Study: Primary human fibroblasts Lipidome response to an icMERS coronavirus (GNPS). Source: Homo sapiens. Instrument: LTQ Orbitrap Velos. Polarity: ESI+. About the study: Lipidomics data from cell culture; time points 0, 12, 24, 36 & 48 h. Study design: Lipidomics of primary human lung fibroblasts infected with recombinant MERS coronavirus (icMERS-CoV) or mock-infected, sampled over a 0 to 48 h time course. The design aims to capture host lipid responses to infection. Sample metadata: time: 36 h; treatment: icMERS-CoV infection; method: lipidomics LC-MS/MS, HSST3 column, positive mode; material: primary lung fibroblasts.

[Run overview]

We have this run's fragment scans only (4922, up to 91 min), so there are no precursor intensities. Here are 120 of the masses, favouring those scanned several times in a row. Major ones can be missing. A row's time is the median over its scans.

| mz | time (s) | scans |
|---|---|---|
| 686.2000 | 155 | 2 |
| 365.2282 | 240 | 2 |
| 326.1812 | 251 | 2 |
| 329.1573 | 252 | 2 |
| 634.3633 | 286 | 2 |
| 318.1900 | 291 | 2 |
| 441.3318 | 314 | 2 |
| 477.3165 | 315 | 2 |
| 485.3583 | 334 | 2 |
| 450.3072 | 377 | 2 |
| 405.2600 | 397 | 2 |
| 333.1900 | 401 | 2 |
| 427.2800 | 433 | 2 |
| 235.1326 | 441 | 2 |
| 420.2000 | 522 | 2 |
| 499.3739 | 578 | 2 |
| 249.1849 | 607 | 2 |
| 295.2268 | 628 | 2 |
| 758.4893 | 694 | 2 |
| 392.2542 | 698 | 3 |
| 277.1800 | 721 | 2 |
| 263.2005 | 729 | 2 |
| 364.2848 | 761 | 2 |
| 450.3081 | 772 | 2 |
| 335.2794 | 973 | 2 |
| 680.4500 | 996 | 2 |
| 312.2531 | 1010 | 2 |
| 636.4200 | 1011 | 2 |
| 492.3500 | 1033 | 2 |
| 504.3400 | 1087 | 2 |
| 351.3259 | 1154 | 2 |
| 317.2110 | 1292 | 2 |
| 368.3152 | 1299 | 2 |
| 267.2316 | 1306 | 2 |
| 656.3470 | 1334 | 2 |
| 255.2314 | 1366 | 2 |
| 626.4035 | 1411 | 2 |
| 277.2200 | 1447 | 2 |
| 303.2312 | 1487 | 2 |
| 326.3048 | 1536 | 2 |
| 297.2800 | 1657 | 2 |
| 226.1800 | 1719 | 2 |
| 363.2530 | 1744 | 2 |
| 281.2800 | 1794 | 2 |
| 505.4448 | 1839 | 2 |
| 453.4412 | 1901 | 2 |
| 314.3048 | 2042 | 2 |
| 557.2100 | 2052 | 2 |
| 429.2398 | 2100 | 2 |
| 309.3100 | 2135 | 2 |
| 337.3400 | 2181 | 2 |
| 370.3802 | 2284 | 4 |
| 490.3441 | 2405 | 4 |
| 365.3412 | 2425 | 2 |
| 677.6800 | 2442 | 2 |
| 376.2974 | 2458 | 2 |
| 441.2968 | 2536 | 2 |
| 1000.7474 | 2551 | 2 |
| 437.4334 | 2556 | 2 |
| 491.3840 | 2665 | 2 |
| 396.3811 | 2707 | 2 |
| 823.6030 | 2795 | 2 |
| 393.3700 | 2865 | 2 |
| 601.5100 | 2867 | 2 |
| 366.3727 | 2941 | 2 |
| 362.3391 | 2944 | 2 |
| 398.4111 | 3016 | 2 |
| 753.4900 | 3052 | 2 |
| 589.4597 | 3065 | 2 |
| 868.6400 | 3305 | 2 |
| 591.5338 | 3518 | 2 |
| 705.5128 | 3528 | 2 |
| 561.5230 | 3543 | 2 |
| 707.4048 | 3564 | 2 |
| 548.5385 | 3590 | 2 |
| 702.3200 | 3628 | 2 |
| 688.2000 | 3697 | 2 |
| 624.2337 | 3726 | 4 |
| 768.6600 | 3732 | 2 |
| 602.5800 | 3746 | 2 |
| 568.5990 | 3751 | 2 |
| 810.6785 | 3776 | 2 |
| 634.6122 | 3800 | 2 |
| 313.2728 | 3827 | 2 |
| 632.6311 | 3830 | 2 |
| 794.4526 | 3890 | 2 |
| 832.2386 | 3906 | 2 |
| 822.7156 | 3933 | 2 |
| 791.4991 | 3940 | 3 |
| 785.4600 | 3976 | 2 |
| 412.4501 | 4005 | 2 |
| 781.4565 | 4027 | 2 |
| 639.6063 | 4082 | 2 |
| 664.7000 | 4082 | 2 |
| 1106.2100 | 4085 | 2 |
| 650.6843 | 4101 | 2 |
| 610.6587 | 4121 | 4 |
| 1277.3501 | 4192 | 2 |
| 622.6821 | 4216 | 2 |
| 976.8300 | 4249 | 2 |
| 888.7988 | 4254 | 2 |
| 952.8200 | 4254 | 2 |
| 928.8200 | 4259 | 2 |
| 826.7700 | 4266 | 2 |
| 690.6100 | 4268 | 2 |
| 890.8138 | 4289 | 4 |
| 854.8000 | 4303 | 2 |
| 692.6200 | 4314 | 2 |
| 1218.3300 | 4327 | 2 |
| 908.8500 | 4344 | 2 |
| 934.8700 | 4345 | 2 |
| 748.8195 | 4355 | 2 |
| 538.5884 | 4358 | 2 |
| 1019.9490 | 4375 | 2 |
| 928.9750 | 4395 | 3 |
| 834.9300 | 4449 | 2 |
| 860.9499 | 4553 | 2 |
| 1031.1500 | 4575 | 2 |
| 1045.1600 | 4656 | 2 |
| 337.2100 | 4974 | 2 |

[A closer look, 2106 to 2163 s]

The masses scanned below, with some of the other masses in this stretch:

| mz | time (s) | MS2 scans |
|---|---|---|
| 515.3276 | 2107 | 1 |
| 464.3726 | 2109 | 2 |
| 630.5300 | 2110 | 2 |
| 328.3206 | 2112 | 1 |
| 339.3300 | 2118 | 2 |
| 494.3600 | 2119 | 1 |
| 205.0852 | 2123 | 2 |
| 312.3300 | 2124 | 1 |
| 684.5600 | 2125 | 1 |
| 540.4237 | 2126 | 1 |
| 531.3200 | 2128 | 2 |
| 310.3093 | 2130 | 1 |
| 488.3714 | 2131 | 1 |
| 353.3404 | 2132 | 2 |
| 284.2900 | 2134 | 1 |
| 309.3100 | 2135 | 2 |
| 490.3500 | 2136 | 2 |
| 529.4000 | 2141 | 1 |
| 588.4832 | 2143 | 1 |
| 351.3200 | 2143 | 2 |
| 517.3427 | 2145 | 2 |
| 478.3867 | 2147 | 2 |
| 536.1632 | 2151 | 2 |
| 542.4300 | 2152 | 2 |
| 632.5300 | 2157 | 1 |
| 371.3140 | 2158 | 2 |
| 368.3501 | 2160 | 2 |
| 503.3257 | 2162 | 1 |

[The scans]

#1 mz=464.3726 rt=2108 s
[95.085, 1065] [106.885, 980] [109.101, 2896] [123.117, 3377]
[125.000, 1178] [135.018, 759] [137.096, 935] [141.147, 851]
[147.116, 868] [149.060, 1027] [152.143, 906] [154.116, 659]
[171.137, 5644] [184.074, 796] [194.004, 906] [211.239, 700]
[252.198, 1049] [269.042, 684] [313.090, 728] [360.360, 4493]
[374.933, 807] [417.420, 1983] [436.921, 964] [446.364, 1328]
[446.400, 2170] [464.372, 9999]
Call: Best ion formula, uncertain: C28H50NO4+.
Fragment ions: 95.085 C7H11+ | 109.101 C8H13+ | 123.117 C9H15+ | 137.096 C9H13O+ | 147.116 C11H15+ | 149.060 C9H9O2+ | 152.143 C10H18N+ | 171.137 C10H19O2+ | 360.360 C25H46N+ | 446.364 C28H48NO3+ loss of H2O | 464.372 C28H50NO4+ precursor

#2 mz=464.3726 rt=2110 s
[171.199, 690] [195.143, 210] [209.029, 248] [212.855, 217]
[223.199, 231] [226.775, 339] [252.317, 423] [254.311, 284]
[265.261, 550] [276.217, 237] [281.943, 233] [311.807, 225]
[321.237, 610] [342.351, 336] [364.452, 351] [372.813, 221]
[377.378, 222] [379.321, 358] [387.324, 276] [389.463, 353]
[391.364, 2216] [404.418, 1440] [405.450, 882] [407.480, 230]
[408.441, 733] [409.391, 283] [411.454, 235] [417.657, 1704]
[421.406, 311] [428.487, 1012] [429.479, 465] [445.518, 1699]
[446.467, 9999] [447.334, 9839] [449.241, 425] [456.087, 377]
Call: Best ion formula, uncertain: C28H50NO4+. This scan alone may not settle the call.

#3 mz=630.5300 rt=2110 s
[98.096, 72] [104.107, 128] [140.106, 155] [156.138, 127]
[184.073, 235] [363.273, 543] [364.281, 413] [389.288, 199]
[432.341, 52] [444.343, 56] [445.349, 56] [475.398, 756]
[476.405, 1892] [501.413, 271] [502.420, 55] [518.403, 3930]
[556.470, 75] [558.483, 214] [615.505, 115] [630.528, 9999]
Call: Candidate ion formulas, none certain: C36H72NO7+, score 0.66. Assuming C36H72NO7+: assigned ions: 518.403 C28H56NO7+, 501.413 C29H57O6+, 475.398 C27H55O6+, 389.288 C21H41O6+, 363.273 C19H39O6+.

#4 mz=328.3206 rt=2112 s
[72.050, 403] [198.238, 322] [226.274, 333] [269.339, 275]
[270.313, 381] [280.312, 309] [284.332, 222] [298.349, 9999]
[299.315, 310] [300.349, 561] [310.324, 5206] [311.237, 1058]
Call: Best ion formula, uncertain: C20H42NO2+.

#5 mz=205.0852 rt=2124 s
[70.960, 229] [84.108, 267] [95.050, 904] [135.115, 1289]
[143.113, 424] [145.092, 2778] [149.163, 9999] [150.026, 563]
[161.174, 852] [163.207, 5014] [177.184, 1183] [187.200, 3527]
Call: Composition C12H13O3+; not identified further. This scan alone may not settle the call. Some main peaks are unassigned, so the spectrum may be mixed.

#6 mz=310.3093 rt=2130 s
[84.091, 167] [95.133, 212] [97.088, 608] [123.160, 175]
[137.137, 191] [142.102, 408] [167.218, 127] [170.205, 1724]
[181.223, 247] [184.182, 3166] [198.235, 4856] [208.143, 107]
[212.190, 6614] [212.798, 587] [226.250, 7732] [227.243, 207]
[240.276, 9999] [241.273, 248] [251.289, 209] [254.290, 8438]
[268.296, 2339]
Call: Best ion formula, uncertain: C20H40NO+. This scan alone may not settle the call. Some main peaks are unassigned, so the spectrum may be mixed.

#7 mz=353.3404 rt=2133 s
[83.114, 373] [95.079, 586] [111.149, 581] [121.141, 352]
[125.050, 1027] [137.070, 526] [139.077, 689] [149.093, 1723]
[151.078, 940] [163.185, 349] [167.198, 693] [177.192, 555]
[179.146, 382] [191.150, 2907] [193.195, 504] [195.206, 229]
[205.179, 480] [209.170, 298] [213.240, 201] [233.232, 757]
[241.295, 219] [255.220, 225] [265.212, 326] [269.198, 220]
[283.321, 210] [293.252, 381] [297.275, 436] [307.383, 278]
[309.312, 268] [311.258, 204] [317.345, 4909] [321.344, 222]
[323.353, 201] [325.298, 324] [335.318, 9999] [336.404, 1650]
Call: Composition C23H45O2+; not identified further. This scan alone may not settle the call. Some main peaks are unassigned, so the spectrum may be mixed.

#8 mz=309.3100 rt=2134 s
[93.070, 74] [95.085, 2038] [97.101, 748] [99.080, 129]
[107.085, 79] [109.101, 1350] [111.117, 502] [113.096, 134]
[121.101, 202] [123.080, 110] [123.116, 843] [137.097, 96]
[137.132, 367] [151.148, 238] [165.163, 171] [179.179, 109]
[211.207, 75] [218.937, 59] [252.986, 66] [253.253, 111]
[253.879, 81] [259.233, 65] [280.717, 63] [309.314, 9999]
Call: Low-mass fragments fit 109.101 C8H13+, 97.101 C7H13+, 95.085 C7H11+.

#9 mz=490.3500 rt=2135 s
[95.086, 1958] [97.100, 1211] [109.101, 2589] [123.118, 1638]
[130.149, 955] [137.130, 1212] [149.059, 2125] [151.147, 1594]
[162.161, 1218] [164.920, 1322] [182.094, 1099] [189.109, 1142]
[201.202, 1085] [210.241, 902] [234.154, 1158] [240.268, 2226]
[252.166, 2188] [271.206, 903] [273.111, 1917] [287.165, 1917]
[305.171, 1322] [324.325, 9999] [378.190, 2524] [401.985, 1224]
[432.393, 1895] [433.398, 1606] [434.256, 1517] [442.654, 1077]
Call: Low-mass fragments fit 162.161 C7H20N3O+, 123.118 C9H15+, 109.101 C8H13+, 97.100 C7H13+, 95.086 C7H11+.

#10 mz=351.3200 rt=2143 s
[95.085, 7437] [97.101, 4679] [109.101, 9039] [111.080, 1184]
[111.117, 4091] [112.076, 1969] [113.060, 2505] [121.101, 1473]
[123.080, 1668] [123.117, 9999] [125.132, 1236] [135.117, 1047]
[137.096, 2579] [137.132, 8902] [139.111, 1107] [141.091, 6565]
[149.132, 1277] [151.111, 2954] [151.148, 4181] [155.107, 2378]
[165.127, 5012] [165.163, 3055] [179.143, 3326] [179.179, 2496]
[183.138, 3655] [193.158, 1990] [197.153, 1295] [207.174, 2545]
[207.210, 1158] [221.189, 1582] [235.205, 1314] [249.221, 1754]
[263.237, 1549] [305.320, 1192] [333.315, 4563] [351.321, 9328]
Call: Low-mass fragments fit 151.148 C11H19+, 149.132 C11H17+, 137.132 C10H17+, 135.117 C10H15+, 125.132 C9H17+, 123.117 C9H15+, 121.101 C9H13+, 111.117 C8H15+, 109.101 C8H13+, 97.101 C7H13+, 95.085 C7H11+.

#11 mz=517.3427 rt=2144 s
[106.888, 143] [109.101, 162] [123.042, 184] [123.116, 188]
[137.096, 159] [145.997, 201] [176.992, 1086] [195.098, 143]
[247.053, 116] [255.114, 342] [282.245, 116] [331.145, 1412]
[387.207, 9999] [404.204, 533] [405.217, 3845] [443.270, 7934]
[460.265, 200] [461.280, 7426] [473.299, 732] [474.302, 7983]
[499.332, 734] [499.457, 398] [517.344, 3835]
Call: Precursor loses C4H8 to 461.280. Candidate ion formulas, none certain: C33H45N2O3+, score 0.79. The first would be C33H44N2O3 as [M+H]+. Assuming C33H45N2O3+: peaks explained: 499.332 C33H43N2O2+, 474.302 C31H40NO3+, 461.280 C29H37N2O3+, 443.270 C29H35N2O2+, 405.217 C25H29N2O3+, 387.207 C25H27N2O2+, 331.145 C21H19N2O2+.

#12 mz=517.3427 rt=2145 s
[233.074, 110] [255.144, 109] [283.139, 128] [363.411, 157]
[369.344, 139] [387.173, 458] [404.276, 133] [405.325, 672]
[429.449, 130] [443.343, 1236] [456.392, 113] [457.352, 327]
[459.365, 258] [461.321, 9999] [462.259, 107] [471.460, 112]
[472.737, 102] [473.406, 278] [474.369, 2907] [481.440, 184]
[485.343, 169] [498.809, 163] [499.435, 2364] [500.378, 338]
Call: Precursor loses C2H2O3 to 443.343. Candidate ion formulas, none certain: C31H50O4P+, score 0.12.

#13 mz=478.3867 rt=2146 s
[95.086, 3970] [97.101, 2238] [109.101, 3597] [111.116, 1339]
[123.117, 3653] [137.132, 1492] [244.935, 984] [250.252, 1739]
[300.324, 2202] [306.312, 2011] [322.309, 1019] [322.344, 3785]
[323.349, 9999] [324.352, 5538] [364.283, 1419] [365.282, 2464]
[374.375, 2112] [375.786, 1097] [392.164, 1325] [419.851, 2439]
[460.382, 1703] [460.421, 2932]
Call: Best ion formula, uncertain: C29H52NO4+.
Fragment ions: 95.086 C7H11+ | 97.101 C7H13+ | 109.101 C8H13+ | 111.116 C8H15+ | 123.117 C9H15+ | 137.132 C10H17+ | 250.252 C17H32N+ | 300.324 C19H42NO+ | 306.312 C21H40N+ | 322.309 C21H40NO+ | 322.344 C22H44N+ | 364.283 C22H38NO3+ | 365.282 C26H37O+ | 374.375 C26H48N+

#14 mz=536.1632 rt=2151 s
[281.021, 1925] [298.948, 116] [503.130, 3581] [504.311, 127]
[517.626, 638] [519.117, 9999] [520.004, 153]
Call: Reads as siloxane background ion. This scan alone may not settle the call.

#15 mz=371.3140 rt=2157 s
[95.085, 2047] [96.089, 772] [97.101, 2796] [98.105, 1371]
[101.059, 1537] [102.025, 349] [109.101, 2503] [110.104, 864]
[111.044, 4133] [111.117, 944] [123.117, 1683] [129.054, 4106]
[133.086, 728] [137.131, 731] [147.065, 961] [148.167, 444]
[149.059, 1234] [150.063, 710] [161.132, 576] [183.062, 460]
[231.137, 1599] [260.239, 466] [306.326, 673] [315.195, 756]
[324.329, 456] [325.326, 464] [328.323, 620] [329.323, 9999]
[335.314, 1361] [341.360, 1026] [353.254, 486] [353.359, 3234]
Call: Composition C22H43O4+; not identified further. This scan alone may not settle the call.

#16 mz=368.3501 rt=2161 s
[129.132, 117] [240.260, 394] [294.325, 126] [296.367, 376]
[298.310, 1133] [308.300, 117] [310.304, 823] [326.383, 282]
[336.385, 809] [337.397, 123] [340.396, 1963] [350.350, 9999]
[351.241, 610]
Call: Best ion formula, uncertain: C23H46NO2+. This scan alone may not settle the call. Some main peaks are unassigned, so the spectrum may be mixed.

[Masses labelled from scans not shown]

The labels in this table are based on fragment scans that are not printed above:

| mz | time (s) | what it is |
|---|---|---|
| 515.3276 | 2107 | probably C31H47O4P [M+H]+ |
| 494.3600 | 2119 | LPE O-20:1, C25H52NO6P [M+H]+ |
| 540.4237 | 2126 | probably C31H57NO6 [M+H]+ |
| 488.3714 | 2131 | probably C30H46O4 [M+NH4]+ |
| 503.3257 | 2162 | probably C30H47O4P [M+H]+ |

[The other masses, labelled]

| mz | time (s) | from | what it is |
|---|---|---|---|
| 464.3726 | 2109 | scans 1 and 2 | tentatively C28H50NO4+ |
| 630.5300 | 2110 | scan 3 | unknown |
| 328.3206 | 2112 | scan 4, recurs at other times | tentatively C20H42NO2+ (perhaps background, or a peak's tail) |
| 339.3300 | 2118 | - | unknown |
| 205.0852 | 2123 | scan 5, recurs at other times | probably C12H13O3+ (the spectrum may be mixed) (perhaps background, or a peak's tail) |
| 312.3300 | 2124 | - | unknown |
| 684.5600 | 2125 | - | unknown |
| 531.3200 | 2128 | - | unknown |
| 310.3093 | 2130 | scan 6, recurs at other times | tentatively C20H40NO+ (the spectrum may be mixed) (perhaps background, or a peak's tail) |
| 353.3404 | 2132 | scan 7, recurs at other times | probably C23H45O2+ (the spectrum may be mixed) (perhaps background, or a peak's tail) |
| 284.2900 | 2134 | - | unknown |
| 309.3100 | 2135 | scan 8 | unknown |
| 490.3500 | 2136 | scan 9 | unknown |
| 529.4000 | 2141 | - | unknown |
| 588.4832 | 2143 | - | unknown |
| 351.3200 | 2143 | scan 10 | unknown |
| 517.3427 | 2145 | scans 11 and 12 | unknown |
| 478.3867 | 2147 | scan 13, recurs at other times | tentatively C29H52NO4+ (perhaps background, or a peak's tail) |
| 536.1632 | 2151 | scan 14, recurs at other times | probably a siloxane background ion (perhaps background, or a peak's tail) |
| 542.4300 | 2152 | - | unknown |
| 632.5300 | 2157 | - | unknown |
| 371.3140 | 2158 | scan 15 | probably C22H43O4+ |
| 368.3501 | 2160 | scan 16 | tentatively C23H46NO2+ (the spectrum may be mixed) |